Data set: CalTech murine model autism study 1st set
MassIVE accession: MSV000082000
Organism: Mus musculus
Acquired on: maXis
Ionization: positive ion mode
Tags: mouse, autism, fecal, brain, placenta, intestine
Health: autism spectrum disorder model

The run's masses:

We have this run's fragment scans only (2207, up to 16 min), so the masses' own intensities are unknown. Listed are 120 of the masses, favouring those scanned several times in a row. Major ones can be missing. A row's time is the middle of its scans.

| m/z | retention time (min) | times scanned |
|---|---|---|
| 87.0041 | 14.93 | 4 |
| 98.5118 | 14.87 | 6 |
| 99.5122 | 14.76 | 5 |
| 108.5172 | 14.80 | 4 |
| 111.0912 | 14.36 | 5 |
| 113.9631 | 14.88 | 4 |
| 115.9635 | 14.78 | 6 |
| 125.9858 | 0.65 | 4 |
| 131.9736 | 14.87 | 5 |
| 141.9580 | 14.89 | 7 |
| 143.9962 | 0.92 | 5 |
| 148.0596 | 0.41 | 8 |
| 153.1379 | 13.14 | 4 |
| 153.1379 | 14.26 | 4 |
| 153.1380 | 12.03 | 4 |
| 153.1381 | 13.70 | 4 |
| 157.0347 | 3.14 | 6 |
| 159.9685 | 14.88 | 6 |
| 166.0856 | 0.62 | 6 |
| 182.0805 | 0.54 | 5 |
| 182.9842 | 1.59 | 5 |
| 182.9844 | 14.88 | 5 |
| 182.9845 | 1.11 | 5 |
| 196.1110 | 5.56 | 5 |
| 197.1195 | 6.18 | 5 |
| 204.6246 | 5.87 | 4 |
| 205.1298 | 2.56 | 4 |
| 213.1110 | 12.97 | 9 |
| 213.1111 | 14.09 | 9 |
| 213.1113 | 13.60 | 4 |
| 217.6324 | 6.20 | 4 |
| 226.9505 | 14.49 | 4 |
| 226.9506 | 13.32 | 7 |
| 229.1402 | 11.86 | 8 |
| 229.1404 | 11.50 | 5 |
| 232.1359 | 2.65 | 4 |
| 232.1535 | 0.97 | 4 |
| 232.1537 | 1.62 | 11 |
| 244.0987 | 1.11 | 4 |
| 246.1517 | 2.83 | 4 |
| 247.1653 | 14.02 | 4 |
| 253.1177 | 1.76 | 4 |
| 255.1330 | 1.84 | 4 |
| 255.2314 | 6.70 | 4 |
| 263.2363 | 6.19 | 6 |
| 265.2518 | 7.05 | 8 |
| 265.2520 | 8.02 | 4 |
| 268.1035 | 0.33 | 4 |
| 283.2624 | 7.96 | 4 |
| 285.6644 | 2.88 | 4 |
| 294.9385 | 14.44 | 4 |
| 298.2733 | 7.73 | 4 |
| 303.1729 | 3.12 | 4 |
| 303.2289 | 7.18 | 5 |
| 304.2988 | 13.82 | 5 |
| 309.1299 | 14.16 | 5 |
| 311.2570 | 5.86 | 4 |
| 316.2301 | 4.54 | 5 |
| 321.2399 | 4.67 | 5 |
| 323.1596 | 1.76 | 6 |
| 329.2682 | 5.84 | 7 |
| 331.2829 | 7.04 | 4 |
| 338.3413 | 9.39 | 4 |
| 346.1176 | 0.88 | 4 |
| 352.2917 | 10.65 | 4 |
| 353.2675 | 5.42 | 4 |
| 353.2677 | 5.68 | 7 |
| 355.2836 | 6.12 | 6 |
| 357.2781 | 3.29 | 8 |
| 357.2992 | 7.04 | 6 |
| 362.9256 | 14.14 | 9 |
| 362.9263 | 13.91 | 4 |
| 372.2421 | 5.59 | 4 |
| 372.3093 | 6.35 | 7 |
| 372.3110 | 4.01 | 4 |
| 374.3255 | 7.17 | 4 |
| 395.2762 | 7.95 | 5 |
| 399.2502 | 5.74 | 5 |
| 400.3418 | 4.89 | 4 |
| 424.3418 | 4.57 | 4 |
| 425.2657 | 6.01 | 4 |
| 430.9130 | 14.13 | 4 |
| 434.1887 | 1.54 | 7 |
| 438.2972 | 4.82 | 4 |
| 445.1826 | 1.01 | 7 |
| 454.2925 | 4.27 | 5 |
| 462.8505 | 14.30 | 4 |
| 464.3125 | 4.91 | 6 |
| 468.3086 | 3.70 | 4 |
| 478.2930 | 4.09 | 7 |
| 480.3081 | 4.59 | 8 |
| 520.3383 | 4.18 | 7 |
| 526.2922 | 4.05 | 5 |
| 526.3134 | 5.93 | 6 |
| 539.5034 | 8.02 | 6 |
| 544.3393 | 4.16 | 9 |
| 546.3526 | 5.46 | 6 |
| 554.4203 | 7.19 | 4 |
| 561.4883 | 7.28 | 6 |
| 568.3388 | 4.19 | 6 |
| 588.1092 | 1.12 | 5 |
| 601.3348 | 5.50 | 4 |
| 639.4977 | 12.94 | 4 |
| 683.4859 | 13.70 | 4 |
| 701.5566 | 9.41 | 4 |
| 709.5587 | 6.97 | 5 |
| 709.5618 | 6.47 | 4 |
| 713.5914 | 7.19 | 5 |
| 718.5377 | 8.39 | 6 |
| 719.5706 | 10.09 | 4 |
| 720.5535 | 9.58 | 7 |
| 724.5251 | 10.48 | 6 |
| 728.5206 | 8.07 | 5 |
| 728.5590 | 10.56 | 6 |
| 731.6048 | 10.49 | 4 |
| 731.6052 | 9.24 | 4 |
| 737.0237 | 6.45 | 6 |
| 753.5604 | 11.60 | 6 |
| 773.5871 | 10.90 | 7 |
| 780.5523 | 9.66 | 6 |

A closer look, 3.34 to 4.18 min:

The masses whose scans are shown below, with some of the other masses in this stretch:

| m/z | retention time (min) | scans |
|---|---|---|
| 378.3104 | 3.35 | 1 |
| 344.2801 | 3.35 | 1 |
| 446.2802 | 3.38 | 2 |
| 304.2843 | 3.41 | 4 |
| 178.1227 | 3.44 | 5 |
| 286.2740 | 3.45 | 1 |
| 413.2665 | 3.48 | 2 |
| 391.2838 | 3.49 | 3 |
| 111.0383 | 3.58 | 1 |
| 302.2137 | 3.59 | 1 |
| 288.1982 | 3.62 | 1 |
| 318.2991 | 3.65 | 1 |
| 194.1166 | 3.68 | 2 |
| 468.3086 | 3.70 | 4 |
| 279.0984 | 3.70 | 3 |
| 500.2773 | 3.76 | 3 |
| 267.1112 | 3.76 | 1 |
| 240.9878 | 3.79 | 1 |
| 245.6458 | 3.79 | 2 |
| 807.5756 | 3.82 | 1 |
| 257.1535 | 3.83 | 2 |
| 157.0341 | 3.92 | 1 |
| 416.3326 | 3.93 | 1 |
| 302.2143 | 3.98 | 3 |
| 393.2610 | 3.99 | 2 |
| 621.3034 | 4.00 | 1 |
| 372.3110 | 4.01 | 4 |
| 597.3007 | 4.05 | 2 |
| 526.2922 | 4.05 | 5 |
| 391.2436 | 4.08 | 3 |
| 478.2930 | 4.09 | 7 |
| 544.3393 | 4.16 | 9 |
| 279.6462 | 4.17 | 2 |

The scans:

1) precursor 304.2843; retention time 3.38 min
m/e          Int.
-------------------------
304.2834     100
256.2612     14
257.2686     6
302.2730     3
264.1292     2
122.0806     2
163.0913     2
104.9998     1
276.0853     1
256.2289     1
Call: Ion formula probably C17H38NO3+. (p = 0.83).
Peak assignments: 304.2834: C17H38NO3+ (precursor); 256.2612: C16H34NO+ (CH4O2 lost); 122.0806: C4H12NO3+

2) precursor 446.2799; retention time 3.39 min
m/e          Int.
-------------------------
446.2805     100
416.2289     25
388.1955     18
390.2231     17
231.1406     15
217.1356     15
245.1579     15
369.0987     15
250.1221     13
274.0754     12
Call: Ion formula probably C28H36N3O2+.

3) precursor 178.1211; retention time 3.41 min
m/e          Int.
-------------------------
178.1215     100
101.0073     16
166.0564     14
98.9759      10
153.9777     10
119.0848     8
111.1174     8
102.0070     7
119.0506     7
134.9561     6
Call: Ion formula C11H16NO+; adduct and structure open. A better scan would help confirm this.

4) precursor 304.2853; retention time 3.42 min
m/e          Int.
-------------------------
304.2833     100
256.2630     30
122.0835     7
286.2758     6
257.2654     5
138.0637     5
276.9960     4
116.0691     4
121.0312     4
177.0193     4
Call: Ion formula probably C17H38NO3+.

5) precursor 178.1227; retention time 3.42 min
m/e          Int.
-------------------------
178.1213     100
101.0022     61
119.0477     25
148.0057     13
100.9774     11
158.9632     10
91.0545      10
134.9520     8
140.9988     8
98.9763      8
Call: Ion formula C11H16NO+; adduct and structure open. A better scan would help confirm this.

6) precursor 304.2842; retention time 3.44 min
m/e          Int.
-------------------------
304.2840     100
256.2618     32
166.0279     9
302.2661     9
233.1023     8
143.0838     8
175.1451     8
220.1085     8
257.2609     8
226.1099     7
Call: Ion formula probably C17H38NO3+.

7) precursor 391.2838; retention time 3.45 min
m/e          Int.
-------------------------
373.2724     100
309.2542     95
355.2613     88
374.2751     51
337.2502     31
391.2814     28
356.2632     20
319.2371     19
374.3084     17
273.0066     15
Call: Ion formula C24H39O4+; adduct and structure open. A better scan would help confirm this. Much of the strong signal is not assigned to this ion.

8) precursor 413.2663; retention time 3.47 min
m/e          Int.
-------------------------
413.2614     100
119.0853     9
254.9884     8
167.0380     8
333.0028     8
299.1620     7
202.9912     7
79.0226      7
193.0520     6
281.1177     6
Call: Ion formula C24H38NaO4+; adduct and structure open. This ion alone may not settle the call.

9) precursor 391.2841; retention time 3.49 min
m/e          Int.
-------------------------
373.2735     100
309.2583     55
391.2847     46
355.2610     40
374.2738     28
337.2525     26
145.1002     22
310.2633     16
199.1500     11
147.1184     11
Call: Formula C24H38O4, ion [M+H]+. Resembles 12-Ketolithocholic acid (CC(CCC(=O)O)C1CCC2C3CCC4CC(O)CCC4(C)C3CC(=O)C12C) but not peak for peak; possibly an isomer. Belongs to Lipids and lipid-like molecules > Steroids and steroid derivatives.
Peak assignments: 391.2847: C24H39O4+ (precursor); 373.2735: C24H37O3+ (H2O lost); 355.2610: C24H35O2+ (2 H2O lost); 337.2525: C24H33O+ (3 H2O lost); 309.2583: C23H33+; 145.1002: C11H13+

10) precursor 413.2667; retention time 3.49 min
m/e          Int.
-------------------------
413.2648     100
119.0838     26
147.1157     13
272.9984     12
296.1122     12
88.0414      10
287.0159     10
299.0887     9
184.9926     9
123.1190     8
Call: Elutes with scan 9, and together they fit one molecule, C24H38O4, as [M+H]+ there and [M+Na]+ here. From this scan alone: Small ions: 147.1157 C11H15+. No formula scored well. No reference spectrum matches.

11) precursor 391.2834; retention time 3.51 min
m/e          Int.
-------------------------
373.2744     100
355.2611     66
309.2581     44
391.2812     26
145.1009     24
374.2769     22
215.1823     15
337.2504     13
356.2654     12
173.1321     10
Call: [M+H]+ of C24H38O4; probably 12-Ketolithocholic acid, CC(CCC(=O)O)C1CCC2C3CCC4CC(O)CCC4(C)C3CC(=O)C12C or a near isomer. (p = 0.80). Likely class: Steroids and steroid derivatives.
Peak assignments: 391.2812: C24H39O4+ (precursor); 373.2744: C24H37O3+ (H2O lost); 355.2611: C24H35O2+ (2 H2O lost); 337.2504: C24H33O+ (3 H2O lost); 309.2581: C23H33+; 173.1321: C13H17+; 145.1009: C11H13+
Candidates for C24H38O4 [M+H]+, with the chance of each: 12-Ketolithocholic acid, CC(CCC(=O)O)C1CCC2C3CCC4CC(O)CCC4(C)C3CC(=O)C12C, p=28%; CC(CCC(=O)O)C1CCC2C3CCC4CCCCC4(C)C3C(=O)C(O)C12C, p=7%; 3beta-Hydroxy-11-oxo-5beta-cholan-24-oic Acid, CC(CCC(=O)O)C1CCC2C3CCC4CC(O)CCC4(C)C3C(=O)CC12C, p=4%; 3a,7k-chenodeoxy-cholic-acid, CC(CCC(=O)O)C1CCC2C3C(=O)CC4CC(O)CCC4(C)C3CCC12C, p=4%; 7beta-Hydroxy-12-oxo-5beta-cholan-24-oic Acid, CC(CCC(=O)O)C1CCC2C3C(O)CC4CCCCC4(C)C3CC(=O)C12C, p=4%; other, p=53%

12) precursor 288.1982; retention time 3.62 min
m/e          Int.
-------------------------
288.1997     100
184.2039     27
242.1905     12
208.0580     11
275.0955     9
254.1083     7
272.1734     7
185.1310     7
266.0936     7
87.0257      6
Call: Ion formula probably C15H30NO2S+.

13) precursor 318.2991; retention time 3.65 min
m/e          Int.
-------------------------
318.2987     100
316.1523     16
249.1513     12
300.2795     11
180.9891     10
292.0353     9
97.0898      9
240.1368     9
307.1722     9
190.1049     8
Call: Ion formula probably C18H40NO3+.

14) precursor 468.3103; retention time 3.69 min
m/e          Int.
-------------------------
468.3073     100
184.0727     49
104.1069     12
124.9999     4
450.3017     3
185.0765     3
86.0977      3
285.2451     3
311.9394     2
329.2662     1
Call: Ion formula C22H47NO7P+; adduct and structure open. (p = 0.91). Likely class: Glycerophospholipids.
Peak assignments: 468.3073: C22H47NO7P+ (precursor); 184.0727: C5H15NO4P+; 124.9999: C2H6O4P+; 104.1069: C5H14NO+

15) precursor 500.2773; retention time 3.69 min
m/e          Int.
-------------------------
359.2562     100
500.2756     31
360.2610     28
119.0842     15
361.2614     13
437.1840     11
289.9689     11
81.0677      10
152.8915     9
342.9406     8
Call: Level 3: LPE 20:5 | C25H42NO7P | [M+H]+.
Peak assignments: 500.2756: C25H43NO7P+ (precursor); 359.2562: C23H35O3+; 119.0842: C9H11+

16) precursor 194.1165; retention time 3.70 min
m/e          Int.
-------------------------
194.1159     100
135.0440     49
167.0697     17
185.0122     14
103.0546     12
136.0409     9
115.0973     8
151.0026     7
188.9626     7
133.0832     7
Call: Ion formula probably C11H16NO2+.

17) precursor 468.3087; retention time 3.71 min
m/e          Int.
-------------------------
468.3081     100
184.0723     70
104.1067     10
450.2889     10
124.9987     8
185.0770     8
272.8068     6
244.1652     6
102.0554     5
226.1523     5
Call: lysophosphatidylcholine; LPC 14:0; C22H46NO7P; [M+H]+.
Peak assignments: 468.3081: C22H47NO7P+ (precursor); 184.0723: C5H15NO4P+; 124.9987: C2H6O4P+; 104.1067: C5H14NO+; 102.0554: C4H8NO2+

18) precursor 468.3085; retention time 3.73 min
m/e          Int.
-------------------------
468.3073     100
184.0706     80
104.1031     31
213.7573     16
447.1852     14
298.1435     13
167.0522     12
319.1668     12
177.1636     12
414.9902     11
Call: Ion formula probably C22H47NO7P+.

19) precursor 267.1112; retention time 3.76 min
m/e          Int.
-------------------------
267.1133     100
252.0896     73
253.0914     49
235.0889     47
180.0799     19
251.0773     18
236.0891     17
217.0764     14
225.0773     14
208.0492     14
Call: C16H15N2O2+; most likely C16H14N2O2 as [M+H]+. No structure assigned.

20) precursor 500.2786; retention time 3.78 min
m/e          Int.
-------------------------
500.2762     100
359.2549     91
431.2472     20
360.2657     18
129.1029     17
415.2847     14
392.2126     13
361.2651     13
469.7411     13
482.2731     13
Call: Level 3: LPE 20:5 | C25H42NO7P | [M+H]+.
Peak assignments: 500.2762: C25H43NO7P+ (precursor); 360.2657: C19H39NO3P+; 359.2549: C23H35O3+

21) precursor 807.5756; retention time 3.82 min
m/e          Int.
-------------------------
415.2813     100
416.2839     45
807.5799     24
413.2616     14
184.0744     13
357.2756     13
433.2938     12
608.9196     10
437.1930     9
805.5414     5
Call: Ion formula C48H80NaO8+; adduct and structure open. (p = 0.97).
Peak assignments: 807.5799: C48H80NaO8+ (precursor); 433.2938: C26H41O5+; 413.2616: C24H38NaO4+

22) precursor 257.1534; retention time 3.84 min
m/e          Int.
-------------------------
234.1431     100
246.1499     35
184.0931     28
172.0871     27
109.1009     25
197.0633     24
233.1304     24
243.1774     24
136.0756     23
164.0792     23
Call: Small ions: 109.1009 C8H13+. No formula scored well. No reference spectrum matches.

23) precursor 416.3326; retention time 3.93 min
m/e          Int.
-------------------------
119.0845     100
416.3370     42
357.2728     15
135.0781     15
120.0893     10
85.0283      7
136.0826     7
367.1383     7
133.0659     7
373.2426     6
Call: Small ions: 119.0845 C9H11+, 85.0283 C4H5O2+. No formula scored well. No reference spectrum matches.

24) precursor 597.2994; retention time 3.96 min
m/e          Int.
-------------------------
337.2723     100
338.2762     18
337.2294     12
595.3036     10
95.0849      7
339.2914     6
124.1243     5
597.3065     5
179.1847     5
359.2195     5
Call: Tentatively the lipid LPI 18:2 (C27H49O12P, [M+H]+). (p = 0.62).
Peak assignments: 359.2195: C15H36O7P+; 337.2723: C21H37O3+; 95.0849: C7H11+

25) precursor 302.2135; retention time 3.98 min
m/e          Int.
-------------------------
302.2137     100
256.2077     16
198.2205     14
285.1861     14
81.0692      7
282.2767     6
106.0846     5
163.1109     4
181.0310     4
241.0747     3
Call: Neutral losses: NH3 to 285.1861, CH2O2 to 256.2077. Small ions: 81.0692 C6H9+. Formula candidates: C16H32NO2S+ 0.09. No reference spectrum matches.

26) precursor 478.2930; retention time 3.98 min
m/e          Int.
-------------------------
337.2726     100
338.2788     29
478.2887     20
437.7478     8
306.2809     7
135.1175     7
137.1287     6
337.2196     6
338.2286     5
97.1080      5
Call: Fragments are those of a lysophosphatidylethanolamine. Mass fits LPE 18:2, C23H44NO7P, as [M+H]+.
Peak assignments: 478.2887: C23H45NO7P+ (precursor); 337.2726: C21H37O3+

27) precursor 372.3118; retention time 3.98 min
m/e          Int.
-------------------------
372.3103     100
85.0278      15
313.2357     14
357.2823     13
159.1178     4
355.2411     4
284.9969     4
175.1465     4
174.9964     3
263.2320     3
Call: Ion formula C21H42NO4+; adduct and structure open. A better scan would help confirm this.

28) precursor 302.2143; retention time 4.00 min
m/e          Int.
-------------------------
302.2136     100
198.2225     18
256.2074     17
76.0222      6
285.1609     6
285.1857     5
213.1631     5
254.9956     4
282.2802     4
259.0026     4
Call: Ion formula probably C16H32NO2S+.

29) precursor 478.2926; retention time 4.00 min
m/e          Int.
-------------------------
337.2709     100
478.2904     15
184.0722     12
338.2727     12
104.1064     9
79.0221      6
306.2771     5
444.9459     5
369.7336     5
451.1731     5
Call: Ion formula C23H45NO7P+; adduct and structure open. (p = 0.98). Likely class: Glycerophospholipids.
Peak assignments: 478.2904: C23H45NO7P+ (precursor); 337.2709: C21H37O3+; 306.2771: C20H36NO+; 184.0722: C5H15NO4P+; 104.1064: C5H14NO+

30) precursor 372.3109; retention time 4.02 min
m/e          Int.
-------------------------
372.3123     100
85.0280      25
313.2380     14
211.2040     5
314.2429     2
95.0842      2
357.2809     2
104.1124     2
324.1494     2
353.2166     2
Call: Neutral losses: C3H9N to 313.2380. Formula candidates: C21H42NO4+ 0.70. If C21H42NO4+: assigned ions: 313.2380 C18H33O4+, 211.2040 C14H27O+, 95.0842 C7H11+, 85.0280 C4H5O2+. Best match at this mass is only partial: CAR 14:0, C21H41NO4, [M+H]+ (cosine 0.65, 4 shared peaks).

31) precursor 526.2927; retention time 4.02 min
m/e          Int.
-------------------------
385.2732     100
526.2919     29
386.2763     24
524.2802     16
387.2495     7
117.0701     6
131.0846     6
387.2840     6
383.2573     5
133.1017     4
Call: Lipid: LPE 22:6 (C27H44NO7P, [M+H]+).
Peak assignments: 526.2919: C27H45NO7P+ (precursor); 385.2732: C25H37O3+; 383.2573: C25H35O3+; 133.1017: C10H13+; 131.0846: C10H11+; 117.0701: C9H9+

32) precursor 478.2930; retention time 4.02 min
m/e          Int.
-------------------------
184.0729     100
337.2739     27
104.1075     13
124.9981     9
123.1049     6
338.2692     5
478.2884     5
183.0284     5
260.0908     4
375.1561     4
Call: Ion formula C23H45NO7P+; adduct and structure open. (p = 0.97). Likely class: Glycerophospholipids.
Peak assignments: 478.2884: C23H45NO7P+ (precursor); 338.2692: C20H36NO3+; 337.2739: C21H37O3+; 184.0729: C5H15NO4P+; 104.1075: C5H14NO+

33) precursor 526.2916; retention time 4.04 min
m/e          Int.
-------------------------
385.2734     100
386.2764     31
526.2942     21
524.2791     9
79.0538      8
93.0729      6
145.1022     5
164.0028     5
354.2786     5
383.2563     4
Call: Level 3: LPE 22:6 | C27H44NO7P | [M+H]+. The chain is known only by its carbons and double bonds.
Peak assignments: 526.2942: C27H45NO7P+ (precursor); 385.2734: C25H37O3+; 354.2786: C24H36NO+; 79.0538: C6H7+

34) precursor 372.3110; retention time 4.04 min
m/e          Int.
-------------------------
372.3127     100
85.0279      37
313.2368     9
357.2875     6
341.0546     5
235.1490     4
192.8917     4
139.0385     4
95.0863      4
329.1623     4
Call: Neutral losses: C3H9N to 313.2368. Small ions: 85.0279 C4H5O2+. Formula candidates: C21H42NO4+ 0.35. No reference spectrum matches.

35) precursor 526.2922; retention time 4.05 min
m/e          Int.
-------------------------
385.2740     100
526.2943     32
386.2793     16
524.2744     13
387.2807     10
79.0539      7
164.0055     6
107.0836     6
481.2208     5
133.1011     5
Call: lysophosphatidylethanolamine; LPE 22:6; C27H44NO7P; [M+H]+.
Peak assignments: 526.2943: C27H45NO7P+ (precursor); 385.2740: C25H37O3+; 133.1011: C10H13+; 79.0539: C6H7+

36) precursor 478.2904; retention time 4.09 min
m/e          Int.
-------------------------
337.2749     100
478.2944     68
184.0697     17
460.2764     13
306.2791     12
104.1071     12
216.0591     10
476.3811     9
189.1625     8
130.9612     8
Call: Ion formula C23H45NO7P+; adduct and structure open. (p = 0.95). Likely class: Glycerophospholipids.
Peak assignments: 478.2944: C23H45NO7P+ (precursor); 306.2791: C20H36NO+; 189.1625: C14H21+; 104.1071: C5H14NO+

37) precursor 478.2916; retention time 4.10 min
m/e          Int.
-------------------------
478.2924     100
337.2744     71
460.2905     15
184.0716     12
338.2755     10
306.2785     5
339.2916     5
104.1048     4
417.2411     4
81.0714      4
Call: Ion formula C23H45NO7P+; adduct and structure open. (p = 0.99). Likely class: Glycerophospholipids.
Peak assignments: 478.2924: C23H45NO7P+ (precursor); 417.2411: C21H38O6P+ (C2H7NO lost); 337.2744: C21H37O3+; 306.2785: C20H36NO+; 184.0716: C5H15NO4P+

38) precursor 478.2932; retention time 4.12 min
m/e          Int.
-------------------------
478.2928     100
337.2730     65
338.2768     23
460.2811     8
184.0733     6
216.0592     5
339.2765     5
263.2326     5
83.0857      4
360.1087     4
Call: Ion formula C23H45NO7P+; adduct and structure open. (p = 0.96).
Peak assignments: 478.2928: C23H45NO7P+ (precursor); 460.2811: C23H43NO6P+ (H2O lost); 337.2730: C21H37O3+; 184.0733: C5H15NO4P+; 83.0857: C6H11+

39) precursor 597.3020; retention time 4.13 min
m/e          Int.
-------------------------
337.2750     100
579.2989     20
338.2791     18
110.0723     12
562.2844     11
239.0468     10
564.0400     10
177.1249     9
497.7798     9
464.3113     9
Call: No formula scored well. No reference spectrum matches.

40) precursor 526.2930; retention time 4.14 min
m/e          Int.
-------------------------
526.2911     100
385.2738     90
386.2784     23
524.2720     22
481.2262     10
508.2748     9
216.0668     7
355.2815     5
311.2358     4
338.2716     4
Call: Fragments are those of a lysophosphatidylethanolamine. Mass fits LPE 22:6, C27H44NO7P, as [M+H]+.
Peak assignments: 526.2911: C27H45NO7P+ (precursor); 385.2738: C25H37O3+; 355.2815: C21H39O4+; 311.2358: C22H31O+

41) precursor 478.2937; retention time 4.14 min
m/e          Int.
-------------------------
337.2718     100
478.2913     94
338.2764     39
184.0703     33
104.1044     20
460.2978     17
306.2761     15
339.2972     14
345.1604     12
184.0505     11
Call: Ion formula probably C23H45NO7P+.

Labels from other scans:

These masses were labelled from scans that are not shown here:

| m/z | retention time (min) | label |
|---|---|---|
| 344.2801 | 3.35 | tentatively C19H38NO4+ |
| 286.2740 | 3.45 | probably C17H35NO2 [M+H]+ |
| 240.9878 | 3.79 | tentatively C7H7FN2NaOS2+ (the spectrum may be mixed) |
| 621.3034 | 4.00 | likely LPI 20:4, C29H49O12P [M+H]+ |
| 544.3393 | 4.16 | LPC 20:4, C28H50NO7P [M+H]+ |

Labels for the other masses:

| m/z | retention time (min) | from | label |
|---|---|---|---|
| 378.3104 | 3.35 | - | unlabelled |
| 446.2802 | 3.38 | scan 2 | tentatively C28H36N3O2+ |
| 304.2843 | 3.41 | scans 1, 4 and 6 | tentatively C17H38NO3+ |
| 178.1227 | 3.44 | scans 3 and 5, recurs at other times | probably C11H16NO+ (perhaps background, or a peak's tail) |
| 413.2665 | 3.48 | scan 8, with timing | probably [M+Na]+ of the molecule that gives 391.2838 (likely 12-Ketolithocholic acid or an isomer) |
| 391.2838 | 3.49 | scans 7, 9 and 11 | likely 12-Ketolithocholic acid or an isomer, C24H38O4 [M+H]+ |
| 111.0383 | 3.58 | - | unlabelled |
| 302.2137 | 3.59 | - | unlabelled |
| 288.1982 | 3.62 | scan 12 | tentatively C15H30NO2S+ |
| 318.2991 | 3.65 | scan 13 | tentatively C18H40NO3+ |
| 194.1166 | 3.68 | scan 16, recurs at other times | tentatively C11H16NO2+ (perhaps background, or a peak's tail) |
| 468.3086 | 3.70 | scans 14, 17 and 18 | LPC 14:0, C22H46NO7P [M+H]+ |
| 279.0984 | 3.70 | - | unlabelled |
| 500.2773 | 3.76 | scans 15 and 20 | LPE 20:5, C25H42NO7P [M+H]+ |
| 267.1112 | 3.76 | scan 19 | probably C16H14N2O2 [M+H]+ |
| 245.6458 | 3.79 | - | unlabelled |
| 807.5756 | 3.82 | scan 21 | C48H80NaO8+ |
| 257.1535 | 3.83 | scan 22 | unlabelled |
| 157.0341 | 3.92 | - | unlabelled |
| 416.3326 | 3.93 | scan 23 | unlabelled |
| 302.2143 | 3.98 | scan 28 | tentatively C16H32NO2S+ |
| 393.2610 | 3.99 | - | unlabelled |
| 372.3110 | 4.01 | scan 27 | probably C21H42NO4+ |
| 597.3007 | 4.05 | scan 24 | tentatively LPI 18:2, C27H49O12P [M+H]+ |
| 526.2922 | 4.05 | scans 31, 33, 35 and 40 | LPE 22:6, C27H44NO7P [M+H]+ |
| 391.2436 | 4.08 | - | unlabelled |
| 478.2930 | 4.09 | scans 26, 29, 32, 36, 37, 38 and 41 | LPE 18:2, C23H44NO7P [M+H]+ |
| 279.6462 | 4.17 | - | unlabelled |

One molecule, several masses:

- At 3.49 min, 2 masses probably come from one molecule, likely 12-Ketolithocholic acid or an isomer (C24H38O4): 391.2838 [M+H]+ and 413.2665 [M+Na]+.